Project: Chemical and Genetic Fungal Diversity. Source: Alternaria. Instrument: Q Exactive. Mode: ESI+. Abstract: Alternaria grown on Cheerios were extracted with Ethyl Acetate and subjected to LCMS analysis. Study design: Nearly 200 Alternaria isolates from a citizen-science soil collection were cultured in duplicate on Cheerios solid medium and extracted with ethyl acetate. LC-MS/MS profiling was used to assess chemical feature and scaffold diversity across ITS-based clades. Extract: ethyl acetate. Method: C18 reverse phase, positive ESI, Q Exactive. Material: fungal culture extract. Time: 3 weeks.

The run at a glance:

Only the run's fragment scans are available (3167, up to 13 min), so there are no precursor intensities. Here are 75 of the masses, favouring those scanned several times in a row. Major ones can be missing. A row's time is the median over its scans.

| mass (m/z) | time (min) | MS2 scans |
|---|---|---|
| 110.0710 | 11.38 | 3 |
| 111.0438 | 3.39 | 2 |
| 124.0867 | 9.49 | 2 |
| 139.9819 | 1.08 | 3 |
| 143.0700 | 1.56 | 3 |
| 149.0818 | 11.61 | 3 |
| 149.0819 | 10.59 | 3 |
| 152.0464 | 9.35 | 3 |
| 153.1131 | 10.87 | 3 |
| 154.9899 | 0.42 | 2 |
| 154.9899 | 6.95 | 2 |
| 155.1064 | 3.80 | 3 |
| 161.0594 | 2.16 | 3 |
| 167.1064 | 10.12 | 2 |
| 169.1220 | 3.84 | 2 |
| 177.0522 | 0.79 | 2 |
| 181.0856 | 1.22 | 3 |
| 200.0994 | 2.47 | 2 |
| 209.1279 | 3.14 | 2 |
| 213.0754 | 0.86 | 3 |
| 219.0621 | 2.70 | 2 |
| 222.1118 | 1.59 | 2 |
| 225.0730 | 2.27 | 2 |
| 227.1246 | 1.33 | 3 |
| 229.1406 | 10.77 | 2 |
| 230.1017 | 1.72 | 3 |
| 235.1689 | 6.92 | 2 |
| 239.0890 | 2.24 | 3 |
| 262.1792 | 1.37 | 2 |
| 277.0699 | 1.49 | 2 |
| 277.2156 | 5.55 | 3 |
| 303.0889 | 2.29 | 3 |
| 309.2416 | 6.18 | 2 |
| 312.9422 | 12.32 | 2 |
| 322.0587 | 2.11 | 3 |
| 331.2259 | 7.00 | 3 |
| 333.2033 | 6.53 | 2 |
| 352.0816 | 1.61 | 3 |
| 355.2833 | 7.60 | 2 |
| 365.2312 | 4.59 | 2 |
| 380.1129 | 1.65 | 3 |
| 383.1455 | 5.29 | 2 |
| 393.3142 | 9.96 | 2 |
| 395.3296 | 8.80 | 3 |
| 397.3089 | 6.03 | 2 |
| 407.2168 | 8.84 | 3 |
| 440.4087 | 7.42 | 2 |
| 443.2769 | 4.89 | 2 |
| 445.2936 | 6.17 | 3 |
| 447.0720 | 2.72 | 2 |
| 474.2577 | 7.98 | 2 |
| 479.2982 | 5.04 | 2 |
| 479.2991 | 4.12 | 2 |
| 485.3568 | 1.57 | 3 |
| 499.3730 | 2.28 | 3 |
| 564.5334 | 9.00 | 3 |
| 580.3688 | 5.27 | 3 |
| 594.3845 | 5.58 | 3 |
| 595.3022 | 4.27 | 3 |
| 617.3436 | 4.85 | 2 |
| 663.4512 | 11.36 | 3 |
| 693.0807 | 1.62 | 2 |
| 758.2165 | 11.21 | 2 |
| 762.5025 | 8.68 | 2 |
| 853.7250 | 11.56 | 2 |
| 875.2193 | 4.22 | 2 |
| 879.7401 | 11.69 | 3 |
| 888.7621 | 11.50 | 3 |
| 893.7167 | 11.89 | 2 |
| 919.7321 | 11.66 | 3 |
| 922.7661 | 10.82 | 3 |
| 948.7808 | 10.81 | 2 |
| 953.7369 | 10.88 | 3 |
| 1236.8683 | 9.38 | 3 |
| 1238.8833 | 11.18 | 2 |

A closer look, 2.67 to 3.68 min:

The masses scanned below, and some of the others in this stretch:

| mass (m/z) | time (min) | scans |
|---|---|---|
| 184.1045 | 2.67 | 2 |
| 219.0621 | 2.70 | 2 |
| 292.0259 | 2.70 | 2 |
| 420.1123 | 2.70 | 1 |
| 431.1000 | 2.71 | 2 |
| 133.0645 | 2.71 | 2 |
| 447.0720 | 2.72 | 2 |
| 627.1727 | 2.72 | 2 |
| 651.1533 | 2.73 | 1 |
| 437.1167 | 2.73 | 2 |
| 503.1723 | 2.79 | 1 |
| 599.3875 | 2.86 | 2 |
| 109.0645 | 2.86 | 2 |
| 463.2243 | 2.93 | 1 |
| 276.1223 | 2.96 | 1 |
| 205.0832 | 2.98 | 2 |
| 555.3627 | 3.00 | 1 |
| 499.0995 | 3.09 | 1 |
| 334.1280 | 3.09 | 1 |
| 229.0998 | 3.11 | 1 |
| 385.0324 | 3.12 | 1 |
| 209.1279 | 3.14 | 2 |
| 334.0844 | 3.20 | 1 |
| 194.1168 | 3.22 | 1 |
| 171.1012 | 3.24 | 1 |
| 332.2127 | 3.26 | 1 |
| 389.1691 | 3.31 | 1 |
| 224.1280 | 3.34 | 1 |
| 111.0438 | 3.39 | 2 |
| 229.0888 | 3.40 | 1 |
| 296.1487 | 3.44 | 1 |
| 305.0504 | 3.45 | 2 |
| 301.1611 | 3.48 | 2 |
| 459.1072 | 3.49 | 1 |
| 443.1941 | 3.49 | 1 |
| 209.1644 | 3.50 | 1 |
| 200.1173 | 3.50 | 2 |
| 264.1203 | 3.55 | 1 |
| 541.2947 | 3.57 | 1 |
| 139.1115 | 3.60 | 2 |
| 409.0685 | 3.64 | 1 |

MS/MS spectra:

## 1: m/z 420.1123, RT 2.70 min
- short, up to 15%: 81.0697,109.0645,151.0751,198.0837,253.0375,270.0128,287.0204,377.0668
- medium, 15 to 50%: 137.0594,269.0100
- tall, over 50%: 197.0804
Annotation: By mass alone: 137.0594 C8H9O2+, 109.0645 C7H9O+, 81.0697 C6H9+.

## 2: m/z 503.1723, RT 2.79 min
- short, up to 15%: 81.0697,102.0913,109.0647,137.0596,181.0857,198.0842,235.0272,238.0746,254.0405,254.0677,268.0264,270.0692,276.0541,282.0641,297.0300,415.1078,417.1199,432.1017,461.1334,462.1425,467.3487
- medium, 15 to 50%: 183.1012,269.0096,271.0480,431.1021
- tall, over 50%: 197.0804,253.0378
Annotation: By mass alone: 137.0596 C8H9O2+, 109.0647 C7H9O+, 102.0913 C5H12NO+, 81.0697 C6H9+.

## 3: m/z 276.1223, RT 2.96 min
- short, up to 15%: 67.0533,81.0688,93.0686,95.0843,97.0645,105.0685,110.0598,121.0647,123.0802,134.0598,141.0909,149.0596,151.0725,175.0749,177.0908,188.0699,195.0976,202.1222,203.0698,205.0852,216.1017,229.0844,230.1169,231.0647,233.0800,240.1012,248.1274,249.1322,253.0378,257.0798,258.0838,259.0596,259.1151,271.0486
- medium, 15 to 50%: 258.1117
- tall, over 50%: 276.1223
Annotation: Ion C15H18NO4+, likely [M+H]+ of C15H17NO4; structure open.
Peaks: 276.1223 C15H18NO4+ (precursor); 258.1117 C15H16NO3+ (H2O lost); 248.1274 C14H18NO3+ (CO lost); 240.1012 C15H14NO2+ (2 H2O lost); 233.0800 C13H13O4+ (C2H5N lost); 231.0647 C13H11O4+ (C2H7N lost); 230.1169 C14H16NO2+ (CH2O2 lost); 216.1017 C13H14NO2+ (C2H4O2 lost); 205.0852 C12H13O3+ (C3H5NO lost); 203.0698 C12H11O3+ (C3H7NO lost); 202.1222 C13H16NO+ (C2H2O3 lost); 188.0699 C11H10NO2+ (C4H8O2 lost); 149.0596 C9H9O2+ (C6H9NO2 lost); 134.0598 C8H8NO+ (C7H10O3 lost); 123.0802 C8H11O+ (C7H7NO3 lost); 121.0647 C8H9O+ (C7H9NO3 lost); 110.0598 C6H8NO+ (C9H10O3 lost); 97.0645 C6H9O+ (C9H9NO3 lost); 81.0688 C6H9+ (C9H9NO4 lost); 67.0533 C5H7+

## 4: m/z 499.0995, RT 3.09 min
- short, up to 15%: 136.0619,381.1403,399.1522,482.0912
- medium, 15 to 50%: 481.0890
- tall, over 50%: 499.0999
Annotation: Mass differences fit H2O to 481.0890. By mass alone: 136.0619 C5H6N5+.

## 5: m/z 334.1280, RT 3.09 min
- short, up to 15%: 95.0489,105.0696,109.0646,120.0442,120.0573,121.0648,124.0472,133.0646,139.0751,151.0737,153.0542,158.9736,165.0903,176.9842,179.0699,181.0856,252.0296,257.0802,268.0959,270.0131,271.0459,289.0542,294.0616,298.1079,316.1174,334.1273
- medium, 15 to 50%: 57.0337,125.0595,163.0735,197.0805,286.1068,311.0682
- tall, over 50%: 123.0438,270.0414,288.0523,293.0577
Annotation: Best ion formula, uncertain: C17H20NO6+.
Peaks: 334.1273 C17H20NO6+ (precursor); 316.1174 C17H18NO5+ (H2O lost); 286.1068 C16H16NO4+ (CH4O2 lost); 268.0959 C16H14NO3+; 257.0802 C15H13O4+ (C2H7NO2 lost); 197.0805 C10H13O4+ (C7H7NO2 lost); 181.0856 C10H13O3+ (C7H7NO3 lost); 179.0699 C10H11O3+ (C7H9NO3 lost); 165.0903 C10H13O2+ (C7H7NO4 lost); 153.0542 C8H9O3+ (C9H11NO3 lost); 139.0751 C8H11O2+ (C9H9NO4 lost); 133.0646 C9H9O+; 125.0595 C7H9O2+; 123.0438 C7H7O2+; 121.0648 C8H9O+; 120.0573 C8H8O+•; 120.0442 C7H6NO+; 109.0646 C7H9O+; 105.0696 C8H9+; 95.0489 C6H7O+; 57.0337 C3H5O+

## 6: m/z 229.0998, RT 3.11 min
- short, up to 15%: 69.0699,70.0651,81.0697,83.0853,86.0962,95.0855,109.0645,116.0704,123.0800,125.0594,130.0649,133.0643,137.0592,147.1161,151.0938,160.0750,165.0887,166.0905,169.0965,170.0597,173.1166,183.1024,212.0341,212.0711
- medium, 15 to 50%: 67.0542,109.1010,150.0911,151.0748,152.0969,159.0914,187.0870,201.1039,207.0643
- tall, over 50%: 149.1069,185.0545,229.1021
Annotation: Mass differences fit CO to 201.1039. By mass alone: 169.0965 C8H13N2O2+, 150.0911 C9H12NO+, 149.1069 C9H13N2+, 147.1161 C11H15+, 125.0594 C7H9O2+, 123.0800 C8H11O+, 116.0704 C5H10NO2+, 109.1010 C8H13+, 109.0645 C7H9O+, 95.0855 C7H11+, 86.0962 C5H12N+, 83.0853 C6H11+, 81.0697 C6H9+, 70.0651 C4H8N+, 69.0699 C5H9+, 67.0542 C5H7+.

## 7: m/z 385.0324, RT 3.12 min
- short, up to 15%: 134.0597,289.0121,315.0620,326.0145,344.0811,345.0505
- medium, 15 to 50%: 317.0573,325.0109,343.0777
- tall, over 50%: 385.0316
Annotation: Best ion formula, uncertain: C14H16Cl2N2NaO5+. This ion alone may not settle the call.

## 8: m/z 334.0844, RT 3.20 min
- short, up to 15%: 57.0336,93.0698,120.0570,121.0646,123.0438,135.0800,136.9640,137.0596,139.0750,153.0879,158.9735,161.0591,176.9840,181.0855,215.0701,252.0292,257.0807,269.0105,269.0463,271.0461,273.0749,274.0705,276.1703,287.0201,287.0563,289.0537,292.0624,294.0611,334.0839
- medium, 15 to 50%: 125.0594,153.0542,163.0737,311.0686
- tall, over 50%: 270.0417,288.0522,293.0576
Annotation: By mass alone: 153.0542 C8H9O3+, 137.0596 C8H9O2+, 125.0594 C7H9O2+, 123.0438 C7H7O2+, 121.0646 C8H9O+.

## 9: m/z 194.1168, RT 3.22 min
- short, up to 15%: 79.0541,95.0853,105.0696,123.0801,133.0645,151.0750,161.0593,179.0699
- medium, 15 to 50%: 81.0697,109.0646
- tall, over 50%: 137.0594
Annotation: Best ion formula, uncertain: C11H16NO2+.
Peaks: 151.0750 C9H11O2+ (C2H5N lost); 137.0594 C8H9O2+ (C3H7N lost); 133.0645 C9H9O+ (C2H7NO lost); 123.0801 C8H11O+ (C3H5NO lost); 109.0646 C7H9O+ (C4H7NO lost); 105.0696 C8H9+ (C3H7NO2 lost); 95.0853 C7H11+ (C4H5NO2 lost); 81.0697 C6H9+ (C5H7NO2 lost)

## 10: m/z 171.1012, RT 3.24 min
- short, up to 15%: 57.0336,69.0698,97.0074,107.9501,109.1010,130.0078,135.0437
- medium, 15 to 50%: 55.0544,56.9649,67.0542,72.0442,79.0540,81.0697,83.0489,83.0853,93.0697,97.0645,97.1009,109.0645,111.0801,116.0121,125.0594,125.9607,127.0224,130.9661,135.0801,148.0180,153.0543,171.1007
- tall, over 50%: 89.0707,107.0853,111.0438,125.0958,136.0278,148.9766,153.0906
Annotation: Ion C9H15O3+, likely [M+H]+ of C9H14O3; structure open.
Peaks: 171.1007 C9H15O3+ (precursor); 153.0906 C9H13O2+ (H2O lost); 135.0801 C9H11O+ (2 H2O lost); 125.0958 C8H13O+ (CH2O2 lost); 125.0594 C7H9O2+ (C2H6O lost); 111.0801 C7H11O+ (C2H4O2 lost); 111.0438 C6H7O2+ (C3H8O lost); 109.1010 C8H13+ (CH2O3 lost); 109.0645 C7H9O+ (C2H6O2 lost); 107.0853 C8H11+ (CH2O2 + H2O lost); 97.1009 C7H13+ (C2H2O3 lost); 97.0645 C6H9O+ (C3H6O2 lost); 93.0697 C7H9+ (C2H6O3 lost); 83.0853 C6H11+ (C3H4O3 lost); 83.0489 C5H7O+ (C4H8O2 lost); 81.0697 C6H9+ (C3H6O3 lost); 79.0540 C6H7+ (C3H8O3 lost); 69.0698 C5H9+ (C4H6O3 lost); 67.0542 C5H7+ (C4H8O3 lost); 57.0336 C3H5O+ (C6H10O2 lost); 55.0544 C4H7+ (C5H8O3 lost)

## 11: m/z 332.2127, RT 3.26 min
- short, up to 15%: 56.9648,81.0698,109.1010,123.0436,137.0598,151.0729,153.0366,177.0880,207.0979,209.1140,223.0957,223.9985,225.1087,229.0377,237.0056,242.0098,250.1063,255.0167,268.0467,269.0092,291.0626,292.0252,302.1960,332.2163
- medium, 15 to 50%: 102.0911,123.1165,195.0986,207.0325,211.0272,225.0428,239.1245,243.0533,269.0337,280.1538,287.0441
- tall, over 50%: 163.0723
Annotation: By mass alone: 123.1165 C9H15+, 123.0436 C7H7O2+, 109.1010 C8H13+, 102.0911 C5H12NO+, 81.0698 C6H9+.

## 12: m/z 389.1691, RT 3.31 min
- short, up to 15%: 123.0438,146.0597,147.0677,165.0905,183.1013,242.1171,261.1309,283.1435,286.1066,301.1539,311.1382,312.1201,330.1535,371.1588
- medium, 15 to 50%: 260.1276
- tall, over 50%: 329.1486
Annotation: Ion C20H25N2O6+, likely [M+H]+ of C20H24N2O6; structure open.
Peaks: 371.1588 C20H23N2O5+ (H2O lost); 329.1486 C18H21N2O4+ (C2H4O2 lost); 311.1382 C18H19N2O3+ (C2H6O3 lost); 301.1539 C17H21N2O3+ (C3H4O3 lost); 286.1066 C16H16NO4+ (C4H9NO2 lost); 260.1276 C15H18NO3+ (C5H7NO3 lost); 242.1171 C15H16NO2+ (C5H9NO4 lost); 183.1013 C10H15O3+; 146.0597 C9H8NO+; 123.0438 C7H7O2+

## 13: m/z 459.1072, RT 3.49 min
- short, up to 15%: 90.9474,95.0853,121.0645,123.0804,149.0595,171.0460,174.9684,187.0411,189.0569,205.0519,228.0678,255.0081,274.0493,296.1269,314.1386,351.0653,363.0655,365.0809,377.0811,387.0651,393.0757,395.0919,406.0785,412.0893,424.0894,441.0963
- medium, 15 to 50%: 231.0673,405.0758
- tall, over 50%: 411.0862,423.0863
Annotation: Mass differences fit 2 H2O to 423.0863, 3 H2O to 405.0758. By mass alone: 95.0853 C7H11+.

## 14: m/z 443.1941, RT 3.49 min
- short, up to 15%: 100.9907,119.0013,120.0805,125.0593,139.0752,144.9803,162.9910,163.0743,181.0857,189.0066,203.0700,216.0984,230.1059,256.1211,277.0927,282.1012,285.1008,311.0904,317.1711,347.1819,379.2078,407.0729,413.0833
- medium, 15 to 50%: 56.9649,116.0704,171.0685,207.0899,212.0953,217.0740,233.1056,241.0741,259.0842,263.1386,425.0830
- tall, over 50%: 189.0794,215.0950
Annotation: Reads as calcium adduct ion (CaC18H33N3O7+).

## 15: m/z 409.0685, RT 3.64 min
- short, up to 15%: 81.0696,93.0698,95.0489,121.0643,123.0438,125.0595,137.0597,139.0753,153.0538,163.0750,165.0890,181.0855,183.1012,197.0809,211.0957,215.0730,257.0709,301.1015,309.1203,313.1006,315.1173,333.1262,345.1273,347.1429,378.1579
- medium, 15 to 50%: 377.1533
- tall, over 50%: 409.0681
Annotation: By mass alone: 139.0753 C8H11O2+, 137.0597 C8H9O2+, 125.0595 C7H9O2+, 123.0438 C7H7O2+, 121.0643 C8H9O+.

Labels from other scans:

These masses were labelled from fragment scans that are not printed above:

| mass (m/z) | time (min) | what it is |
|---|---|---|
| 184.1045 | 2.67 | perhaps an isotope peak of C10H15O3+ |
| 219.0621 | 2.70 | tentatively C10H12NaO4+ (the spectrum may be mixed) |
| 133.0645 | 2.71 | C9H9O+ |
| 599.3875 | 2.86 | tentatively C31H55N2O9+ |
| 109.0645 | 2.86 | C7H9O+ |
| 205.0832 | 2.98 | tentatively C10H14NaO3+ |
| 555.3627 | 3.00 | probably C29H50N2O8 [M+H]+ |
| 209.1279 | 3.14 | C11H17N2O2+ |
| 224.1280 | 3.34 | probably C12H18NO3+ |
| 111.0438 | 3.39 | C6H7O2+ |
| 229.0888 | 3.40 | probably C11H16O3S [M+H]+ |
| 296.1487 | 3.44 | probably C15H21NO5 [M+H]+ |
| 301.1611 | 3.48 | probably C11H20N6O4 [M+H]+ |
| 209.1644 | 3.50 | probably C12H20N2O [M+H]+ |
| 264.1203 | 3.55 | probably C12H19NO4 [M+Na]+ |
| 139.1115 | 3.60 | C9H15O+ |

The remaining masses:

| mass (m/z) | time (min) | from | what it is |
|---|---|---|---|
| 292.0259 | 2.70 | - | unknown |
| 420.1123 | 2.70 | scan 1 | unknown |
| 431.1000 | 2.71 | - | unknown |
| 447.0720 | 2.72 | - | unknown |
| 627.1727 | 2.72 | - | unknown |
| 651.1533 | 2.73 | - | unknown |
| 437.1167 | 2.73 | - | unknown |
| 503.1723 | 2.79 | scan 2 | unknown |
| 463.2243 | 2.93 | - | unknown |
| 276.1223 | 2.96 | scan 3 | probably C15H17NO4 [M+H]+ |
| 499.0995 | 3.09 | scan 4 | unknown |
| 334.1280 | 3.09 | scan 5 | tentatively C17H20NO6+ |
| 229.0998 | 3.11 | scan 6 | unknown |
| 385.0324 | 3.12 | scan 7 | tentatively C14H16Cl2N2NaO5+ |
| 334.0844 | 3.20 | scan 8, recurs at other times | unknown (perhaps background, or a peak's tail) |
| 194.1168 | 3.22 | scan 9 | tentatively C11H16NO2+ |
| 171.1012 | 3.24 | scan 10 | probably C9H14O3 [M+H]+ |
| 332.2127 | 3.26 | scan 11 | unknown |
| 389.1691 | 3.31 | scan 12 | probably C20H24N2O6 [M+H]+ |
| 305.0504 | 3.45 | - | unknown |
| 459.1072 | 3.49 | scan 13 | unknown |
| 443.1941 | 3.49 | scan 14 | probably a calcium adduct ion |
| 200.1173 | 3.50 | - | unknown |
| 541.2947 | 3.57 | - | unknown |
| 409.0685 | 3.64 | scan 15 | unknown |